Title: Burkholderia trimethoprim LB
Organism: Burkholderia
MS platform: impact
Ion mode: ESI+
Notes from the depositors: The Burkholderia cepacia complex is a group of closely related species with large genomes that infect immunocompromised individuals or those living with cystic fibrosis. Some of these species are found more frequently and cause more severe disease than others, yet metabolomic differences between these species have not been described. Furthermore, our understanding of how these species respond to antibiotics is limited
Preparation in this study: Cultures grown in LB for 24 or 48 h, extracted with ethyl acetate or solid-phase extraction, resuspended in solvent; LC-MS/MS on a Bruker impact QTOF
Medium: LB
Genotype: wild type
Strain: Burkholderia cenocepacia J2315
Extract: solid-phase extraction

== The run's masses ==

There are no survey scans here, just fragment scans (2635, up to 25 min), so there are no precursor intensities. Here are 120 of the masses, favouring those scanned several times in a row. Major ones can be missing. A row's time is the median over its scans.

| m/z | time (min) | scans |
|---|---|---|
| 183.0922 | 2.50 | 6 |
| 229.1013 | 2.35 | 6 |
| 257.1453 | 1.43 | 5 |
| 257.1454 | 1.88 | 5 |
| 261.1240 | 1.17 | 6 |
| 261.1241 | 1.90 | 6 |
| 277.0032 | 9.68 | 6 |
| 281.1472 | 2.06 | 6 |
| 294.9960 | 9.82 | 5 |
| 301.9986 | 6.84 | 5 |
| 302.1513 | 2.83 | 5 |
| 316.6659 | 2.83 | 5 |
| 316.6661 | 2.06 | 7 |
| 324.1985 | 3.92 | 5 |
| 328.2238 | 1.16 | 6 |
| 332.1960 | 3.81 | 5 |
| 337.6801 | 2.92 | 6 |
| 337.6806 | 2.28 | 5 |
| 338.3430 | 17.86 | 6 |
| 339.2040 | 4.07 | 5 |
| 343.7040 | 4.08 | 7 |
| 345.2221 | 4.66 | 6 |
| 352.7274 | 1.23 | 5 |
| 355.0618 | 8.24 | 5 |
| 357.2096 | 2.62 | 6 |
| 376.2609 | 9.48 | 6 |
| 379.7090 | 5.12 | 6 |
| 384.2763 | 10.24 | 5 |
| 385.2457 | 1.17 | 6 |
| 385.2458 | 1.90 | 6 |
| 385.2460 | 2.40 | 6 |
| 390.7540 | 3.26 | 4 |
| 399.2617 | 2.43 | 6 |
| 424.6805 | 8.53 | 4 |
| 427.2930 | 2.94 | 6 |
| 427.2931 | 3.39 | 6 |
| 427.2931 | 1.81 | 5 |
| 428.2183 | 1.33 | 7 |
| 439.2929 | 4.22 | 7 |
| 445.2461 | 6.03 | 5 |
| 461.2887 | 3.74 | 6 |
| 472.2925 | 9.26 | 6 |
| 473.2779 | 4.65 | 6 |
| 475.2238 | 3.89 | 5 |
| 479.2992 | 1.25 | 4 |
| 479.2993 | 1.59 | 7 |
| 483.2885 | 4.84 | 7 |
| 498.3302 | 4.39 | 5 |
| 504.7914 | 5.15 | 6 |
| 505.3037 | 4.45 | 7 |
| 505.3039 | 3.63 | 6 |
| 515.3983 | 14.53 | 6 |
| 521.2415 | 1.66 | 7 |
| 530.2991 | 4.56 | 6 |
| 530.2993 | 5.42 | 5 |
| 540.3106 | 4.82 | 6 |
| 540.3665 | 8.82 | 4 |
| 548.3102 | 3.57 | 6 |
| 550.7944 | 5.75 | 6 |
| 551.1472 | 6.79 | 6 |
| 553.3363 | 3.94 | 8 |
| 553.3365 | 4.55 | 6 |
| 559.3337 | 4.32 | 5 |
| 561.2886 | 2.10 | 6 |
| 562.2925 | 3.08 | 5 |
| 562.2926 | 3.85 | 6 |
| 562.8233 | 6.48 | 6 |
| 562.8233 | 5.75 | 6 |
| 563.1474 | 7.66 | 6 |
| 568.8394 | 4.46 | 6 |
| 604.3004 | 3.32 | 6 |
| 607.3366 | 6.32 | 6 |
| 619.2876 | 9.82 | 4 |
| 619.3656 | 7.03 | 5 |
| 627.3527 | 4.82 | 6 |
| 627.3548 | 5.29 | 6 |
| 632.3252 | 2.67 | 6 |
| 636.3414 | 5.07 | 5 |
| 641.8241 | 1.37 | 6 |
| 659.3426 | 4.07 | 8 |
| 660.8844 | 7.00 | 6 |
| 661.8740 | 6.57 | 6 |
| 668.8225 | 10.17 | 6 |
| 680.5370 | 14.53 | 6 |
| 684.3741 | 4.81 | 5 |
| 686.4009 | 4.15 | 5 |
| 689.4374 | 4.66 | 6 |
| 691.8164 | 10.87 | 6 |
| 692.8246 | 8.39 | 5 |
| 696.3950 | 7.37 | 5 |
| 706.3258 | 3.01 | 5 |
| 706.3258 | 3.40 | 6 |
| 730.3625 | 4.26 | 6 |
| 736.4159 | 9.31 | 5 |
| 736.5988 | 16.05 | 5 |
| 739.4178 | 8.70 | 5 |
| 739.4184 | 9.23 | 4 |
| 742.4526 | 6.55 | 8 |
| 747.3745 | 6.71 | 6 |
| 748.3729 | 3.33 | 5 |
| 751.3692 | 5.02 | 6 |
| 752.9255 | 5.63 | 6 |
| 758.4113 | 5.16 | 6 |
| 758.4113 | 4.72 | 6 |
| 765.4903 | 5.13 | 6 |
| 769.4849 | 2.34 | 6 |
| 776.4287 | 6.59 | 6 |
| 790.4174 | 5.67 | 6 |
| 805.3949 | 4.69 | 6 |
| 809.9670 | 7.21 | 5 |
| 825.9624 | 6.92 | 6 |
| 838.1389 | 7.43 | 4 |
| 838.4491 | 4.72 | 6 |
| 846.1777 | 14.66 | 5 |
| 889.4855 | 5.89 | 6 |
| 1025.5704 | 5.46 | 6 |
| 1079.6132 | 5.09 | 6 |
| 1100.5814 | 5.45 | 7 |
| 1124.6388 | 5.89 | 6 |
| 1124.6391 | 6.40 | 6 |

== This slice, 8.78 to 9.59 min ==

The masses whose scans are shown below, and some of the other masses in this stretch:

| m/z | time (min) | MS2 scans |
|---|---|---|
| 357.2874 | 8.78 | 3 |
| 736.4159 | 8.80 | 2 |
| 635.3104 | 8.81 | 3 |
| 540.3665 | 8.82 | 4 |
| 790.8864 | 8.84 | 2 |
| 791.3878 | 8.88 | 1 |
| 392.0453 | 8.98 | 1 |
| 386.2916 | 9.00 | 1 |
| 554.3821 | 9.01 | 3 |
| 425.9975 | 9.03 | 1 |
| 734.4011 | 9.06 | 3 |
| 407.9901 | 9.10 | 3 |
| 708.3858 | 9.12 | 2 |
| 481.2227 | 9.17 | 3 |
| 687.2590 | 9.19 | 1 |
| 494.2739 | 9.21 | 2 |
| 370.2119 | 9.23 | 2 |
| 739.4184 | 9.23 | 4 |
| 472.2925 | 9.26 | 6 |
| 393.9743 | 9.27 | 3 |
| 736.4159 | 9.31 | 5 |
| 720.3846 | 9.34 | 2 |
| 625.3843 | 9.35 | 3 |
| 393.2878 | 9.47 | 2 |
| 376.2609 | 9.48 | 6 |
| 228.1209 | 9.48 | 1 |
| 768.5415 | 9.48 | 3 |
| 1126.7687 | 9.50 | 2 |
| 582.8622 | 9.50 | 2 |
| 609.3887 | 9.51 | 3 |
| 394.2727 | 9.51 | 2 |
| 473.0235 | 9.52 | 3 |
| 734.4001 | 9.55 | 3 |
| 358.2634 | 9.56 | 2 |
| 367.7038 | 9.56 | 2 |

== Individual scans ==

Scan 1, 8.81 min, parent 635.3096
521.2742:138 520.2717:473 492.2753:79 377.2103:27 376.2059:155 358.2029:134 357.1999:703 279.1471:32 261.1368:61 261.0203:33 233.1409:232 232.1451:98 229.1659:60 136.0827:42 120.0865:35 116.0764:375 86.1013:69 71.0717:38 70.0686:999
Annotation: Tentative composition C34H43N4O8+. A better scan would help confirm this.

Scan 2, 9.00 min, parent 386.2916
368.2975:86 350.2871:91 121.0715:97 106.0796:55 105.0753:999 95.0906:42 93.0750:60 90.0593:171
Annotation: The ion is C21H40NO5+. A better scan would help confirm this.

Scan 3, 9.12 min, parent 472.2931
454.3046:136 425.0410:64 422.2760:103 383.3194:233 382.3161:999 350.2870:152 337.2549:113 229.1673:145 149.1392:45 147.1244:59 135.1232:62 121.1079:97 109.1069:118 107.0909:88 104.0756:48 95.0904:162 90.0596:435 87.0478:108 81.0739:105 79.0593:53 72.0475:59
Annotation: Tentative composition C24H42NO8+. A better scan would help confirm this. Some main peaks are unassigned, so the spectrum may be mixed.

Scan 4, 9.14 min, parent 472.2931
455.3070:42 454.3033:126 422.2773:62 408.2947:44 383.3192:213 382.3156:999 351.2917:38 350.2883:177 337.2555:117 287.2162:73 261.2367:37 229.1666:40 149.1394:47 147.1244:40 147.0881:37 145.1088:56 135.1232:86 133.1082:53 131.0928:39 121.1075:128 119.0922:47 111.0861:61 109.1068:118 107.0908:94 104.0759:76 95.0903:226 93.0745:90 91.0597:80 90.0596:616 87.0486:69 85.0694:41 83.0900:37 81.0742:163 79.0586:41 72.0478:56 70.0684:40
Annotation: Tentative composition C24H42NO8+. A better scan would help confirm this. Some main peaks are unassigned, so the spectrum may be mixed.

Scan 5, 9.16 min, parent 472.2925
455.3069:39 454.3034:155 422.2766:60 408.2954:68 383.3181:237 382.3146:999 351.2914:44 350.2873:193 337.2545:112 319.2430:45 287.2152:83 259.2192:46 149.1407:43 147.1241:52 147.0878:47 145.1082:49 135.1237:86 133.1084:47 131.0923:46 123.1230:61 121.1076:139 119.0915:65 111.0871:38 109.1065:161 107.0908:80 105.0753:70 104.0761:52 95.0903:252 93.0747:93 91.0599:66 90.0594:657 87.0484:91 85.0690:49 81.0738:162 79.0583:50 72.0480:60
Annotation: The ion is C24H42NO8+. A better scan would help confirm this. Some main peaks are unassigned, so the spectrum may be mixed.

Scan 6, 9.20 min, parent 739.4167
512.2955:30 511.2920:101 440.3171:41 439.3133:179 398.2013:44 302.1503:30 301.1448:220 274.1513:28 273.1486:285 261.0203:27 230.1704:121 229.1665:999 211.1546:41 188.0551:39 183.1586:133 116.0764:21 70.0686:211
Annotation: Tentative composition C37H55N8O8+. A better scan would help confirm this. Estimated probability 0.70.
Peak assignments:
- 398.2013 = C12H28N7O8+
- 273.1486 = C17H21O3+

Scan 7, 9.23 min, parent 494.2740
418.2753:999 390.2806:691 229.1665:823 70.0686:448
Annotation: Tentative composition C24H41NNaO8+. A better scan would help confirm this.

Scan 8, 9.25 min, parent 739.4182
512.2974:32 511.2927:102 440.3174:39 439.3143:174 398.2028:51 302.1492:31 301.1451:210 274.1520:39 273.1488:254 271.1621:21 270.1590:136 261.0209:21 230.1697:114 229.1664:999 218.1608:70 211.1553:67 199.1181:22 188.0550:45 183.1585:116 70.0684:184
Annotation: Tentative composition C37H55N8O8+. A better scan would help confirm this. Estimated probability 0.56.
Peak assignments:
- 511.2927 = C28H39N4O5+
- 273.1488 = C17H21O3+
- 211.1553 = C10H19N4O+

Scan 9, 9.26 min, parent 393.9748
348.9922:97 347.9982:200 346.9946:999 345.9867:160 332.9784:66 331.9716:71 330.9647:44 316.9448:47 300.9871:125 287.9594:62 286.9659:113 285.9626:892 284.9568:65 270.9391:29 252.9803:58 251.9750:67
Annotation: Likely inorganic or metal-containing ion. Estimated probability 0.80.

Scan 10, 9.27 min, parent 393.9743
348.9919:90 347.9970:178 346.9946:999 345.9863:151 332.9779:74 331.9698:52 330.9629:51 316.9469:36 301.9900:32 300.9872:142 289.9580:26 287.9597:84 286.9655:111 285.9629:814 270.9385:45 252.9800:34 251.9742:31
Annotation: Likely inorganic or metal-containing ion. Estimated probability 0.80.

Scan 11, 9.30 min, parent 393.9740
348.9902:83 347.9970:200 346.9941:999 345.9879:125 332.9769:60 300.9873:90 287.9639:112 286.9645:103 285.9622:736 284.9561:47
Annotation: Likely inorganic or metal-containing ion. Estimated probability 0.80.

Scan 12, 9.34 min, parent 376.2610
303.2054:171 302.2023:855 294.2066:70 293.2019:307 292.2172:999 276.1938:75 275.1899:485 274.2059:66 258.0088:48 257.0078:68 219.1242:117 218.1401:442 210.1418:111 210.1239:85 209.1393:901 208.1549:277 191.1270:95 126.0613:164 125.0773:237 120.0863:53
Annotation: The ion is C21H34N3O3+. A better scan would help confirm this.

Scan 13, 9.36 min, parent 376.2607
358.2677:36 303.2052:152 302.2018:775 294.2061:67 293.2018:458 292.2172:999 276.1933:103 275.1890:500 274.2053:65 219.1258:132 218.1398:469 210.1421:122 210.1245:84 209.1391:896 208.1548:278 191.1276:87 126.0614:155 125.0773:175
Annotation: The ion is C21H34N3O3+. A better scan would help confirm this.

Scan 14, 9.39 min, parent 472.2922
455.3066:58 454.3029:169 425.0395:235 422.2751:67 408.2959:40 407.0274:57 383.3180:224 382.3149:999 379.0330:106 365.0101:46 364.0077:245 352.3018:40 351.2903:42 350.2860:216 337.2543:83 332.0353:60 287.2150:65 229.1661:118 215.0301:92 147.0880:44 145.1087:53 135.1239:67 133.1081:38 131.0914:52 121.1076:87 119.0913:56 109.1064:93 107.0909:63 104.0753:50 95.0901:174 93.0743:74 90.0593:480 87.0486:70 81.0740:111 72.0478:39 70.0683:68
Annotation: The ion is C24H42NO8+. A better scan would help confirm this. Some main peaks are unassigned, so the spectrum may be mixed.

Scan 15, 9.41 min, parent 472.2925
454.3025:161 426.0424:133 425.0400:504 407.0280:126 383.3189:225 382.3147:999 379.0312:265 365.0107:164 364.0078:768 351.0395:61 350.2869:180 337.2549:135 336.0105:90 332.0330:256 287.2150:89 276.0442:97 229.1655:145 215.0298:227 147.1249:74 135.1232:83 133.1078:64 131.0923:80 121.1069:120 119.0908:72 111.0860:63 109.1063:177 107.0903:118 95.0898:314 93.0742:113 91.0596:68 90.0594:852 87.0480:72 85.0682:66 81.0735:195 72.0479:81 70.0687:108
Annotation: The ion is C24H42NO8+. A better scan would help confirm this. Some main peaks are unassigned, so the spectrum may be mixed.

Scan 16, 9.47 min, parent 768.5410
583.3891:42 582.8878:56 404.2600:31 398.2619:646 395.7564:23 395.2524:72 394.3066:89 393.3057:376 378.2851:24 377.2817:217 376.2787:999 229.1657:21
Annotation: Tentative composition C42H70N7O6+. Another ion of the same compound would help confirm this. Estimated probability 0.70.
Peak assignments:
- 398.2619 = C29H34O+•
- 376.2787 = C27H36O+•

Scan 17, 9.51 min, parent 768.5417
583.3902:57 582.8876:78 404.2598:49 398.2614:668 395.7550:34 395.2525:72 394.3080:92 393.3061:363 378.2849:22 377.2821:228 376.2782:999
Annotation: Tentative composition C42H70N7O6+. Another ion of the same compound would help confirm this. Estimated probability 0.73.
Peak assignments:
- 404.2598 = C27H34NO2+
- 376.2782 = C27H36O+•

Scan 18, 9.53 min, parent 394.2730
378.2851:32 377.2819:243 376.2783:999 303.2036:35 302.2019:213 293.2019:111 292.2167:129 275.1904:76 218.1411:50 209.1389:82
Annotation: Tentative composition C21H36N3O4+. A better scan would help confirm this. Some main peaks are unassigned, so the spectrum may be mixed.

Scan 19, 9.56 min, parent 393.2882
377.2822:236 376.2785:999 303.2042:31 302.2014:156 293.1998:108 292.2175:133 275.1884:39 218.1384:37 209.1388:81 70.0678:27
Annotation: Tentative composition C21H37N4O3+. A better scan would help confirm this. Some main peaks are unassigned, so the spectrum may be mixed.

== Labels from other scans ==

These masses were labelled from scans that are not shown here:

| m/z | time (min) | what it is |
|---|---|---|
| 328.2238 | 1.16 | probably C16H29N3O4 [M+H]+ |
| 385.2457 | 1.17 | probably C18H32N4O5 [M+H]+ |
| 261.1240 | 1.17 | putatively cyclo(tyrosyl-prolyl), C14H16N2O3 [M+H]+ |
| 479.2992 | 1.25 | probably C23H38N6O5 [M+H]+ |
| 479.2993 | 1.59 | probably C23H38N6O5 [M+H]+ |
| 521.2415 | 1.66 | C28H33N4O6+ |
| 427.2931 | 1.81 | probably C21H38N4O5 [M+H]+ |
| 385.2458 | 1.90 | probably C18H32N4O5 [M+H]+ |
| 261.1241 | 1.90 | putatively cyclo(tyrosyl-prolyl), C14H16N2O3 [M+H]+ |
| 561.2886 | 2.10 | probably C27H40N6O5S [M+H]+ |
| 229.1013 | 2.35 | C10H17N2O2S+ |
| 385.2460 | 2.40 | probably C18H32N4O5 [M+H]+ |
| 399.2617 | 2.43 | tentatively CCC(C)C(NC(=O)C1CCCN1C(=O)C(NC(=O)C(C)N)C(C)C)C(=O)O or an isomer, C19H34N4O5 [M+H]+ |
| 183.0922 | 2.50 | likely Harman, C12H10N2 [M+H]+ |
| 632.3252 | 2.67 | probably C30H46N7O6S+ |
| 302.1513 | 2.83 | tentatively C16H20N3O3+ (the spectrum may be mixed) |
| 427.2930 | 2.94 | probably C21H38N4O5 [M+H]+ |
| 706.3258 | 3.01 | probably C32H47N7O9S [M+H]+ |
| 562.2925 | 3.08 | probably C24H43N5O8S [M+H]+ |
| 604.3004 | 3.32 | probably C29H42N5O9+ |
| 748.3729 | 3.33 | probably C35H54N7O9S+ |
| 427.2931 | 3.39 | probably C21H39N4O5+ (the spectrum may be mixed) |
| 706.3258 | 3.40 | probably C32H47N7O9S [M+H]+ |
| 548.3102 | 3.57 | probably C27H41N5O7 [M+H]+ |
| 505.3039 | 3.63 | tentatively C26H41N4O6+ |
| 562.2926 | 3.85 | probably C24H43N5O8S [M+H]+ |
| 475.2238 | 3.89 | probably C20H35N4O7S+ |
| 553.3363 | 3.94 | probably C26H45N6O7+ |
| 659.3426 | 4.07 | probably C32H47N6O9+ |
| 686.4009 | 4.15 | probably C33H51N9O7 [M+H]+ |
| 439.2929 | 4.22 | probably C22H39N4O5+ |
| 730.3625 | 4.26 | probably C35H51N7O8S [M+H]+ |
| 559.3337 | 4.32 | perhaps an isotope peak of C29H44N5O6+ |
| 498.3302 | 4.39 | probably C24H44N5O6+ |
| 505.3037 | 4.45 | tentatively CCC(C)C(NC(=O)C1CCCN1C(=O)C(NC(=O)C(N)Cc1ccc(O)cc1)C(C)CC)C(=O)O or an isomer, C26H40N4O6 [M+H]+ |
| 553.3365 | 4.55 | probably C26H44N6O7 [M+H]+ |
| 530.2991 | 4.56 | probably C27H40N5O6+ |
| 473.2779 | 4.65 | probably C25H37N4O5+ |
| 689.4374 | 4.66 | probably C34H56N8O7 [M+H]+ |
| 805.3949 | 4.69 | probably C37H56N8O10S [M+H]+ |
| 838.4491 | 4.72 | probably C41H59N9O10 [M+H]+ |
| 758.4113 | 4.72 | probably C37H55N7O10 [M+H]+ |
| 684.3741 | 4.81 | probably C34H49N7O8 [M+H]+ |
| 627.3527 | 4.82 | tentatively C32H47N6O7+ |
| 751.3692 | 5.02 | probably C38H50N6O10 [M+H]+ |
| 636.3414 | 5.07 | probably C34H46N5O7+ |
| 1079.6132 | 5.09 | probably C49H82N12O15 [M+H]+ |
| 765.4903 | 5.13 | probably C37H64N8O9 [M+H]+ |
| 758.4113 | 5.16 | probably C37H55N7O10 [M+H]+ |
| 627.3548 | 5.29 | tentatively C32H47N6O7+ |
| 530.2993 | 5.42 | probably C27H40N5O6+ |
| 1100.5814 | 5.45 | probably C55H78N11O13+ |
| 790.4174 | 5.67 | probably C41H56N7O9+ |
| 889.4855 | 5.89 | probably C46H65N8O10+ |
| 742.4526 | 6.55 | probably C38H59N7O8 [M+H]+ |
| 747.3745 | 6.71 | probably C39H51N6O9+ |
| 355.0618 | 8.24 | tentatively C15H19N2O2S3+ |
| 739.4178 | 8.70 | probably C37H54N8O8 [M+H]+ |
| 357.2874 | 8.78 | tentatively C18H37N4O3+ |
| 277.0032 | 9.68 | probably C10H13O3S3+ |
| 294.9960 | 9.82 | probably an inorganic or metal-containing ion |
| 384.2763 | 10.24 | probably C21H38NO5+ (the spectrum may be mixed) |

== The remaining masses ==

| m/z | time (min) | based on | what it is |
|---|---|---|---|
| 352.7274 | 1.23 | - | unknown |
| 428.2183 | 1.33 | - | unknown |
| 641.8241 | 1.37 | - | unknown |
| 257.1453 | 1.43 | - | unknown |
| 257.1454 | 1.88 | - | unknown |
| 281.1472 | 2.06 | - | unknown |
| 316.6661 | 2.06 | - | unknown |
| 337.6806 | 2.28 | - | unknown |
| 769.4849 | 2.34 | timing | probably [2M+H]+ of the molecule that gives 385.2460 (C18H32N4O5) |
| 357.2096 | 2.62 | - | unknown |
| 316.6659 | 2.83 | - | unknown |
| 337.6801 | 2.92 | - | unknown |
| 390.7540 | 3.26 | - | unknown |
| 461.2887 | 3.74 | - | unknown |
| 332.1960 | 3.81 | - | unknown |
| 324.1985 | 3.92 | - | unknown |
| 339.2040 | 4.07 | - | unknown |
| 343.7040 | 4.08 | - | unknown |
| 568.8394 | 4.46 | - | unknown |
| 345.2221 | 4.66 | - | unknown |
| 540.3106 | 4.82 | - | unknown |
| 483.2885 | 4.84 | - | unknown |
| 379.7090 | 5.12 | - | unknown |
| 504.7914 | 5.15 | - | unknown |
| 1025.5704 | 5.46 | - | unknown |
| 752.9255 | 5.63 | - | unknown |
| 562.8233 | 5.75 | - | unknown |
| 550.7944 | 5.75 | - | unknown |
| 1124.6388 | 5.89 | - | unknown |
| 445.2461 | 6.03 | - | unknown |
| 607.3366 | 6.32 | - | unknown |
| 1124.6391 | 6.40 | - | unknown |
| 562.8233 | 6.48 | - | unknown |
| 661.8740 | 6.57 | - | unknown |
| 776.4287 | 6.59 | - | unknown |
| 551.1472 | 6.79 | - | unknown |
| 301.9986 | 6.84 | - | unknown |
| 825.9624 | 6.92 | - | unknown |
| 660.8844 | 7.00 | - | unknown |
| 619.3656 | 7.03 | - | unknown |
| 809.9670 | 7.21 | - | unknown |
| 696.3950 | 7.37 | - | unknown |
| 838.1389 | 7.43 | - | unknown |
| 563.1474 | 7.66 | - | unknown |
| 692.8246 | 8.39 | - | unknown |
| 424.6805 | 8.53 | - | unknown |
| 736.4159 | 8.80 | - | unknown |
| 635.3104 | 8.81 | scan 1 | tentatively C34H43N4O8+ |
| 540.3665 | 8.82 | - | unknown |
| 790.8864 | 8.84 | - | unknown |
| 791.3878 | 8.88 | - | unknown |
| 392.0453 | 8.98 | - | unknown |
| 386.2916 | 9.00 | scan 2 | probably C21H40NO5+ |
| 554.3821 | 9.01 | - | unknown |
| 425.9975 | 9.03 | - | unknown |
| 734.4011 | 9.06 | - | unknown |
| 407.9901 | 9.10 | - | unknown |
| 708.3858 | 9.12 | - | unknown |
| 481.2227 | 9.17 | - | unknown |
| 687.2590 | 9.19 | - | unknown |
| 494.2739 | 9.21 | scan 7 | tentatively C24H41NNaO8+ |
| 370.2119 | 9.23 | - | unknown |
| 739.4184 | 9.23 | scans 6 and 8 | tentatively C37H55N8O8+ |
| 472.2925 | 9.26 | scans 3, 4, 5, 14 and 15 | tentatively C24H42NO8+ (the spectrum may be mixed) |
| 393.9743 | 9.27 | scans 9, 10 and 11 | probably an inorganic or metal-containing ion |
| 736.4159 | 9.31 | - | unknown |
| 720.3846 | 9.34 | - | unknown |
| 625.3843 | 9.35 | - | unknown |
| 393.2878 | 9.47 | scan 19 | tentatively C21H37N4O3+ (the spectrum may be mixed) |
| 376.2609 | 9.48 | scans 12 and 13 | probably C21H34N3O3+ |
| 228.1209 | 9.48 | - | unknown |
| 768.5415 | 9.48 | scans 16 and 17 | tentatively C42H70N7O6+ |
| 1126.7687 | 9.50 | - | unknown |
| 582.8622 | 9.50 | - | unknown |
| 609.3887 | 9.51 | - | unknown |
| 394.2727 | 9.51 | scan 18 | tentatively C21H36N3O4+ (the spectrum may be mixed) |
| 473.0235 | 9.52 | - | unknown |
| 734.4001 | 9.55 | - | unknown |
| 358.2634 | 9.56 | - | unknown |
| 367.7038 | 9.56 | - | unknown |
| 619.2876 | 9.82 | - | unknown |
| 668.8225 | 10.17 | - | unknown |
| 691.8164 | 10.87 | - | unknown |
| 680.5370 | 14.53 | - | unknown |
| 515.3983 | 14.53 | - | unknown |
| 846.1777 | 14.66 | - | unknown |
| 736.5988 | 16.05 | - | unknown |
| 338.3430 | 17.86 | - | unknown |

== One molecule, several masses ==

- At 2.40 min, 2 masses probably come from one molecule, C18H32N4O5: 385.2460 [M+H]+ and 769.4849 [2M+H]+.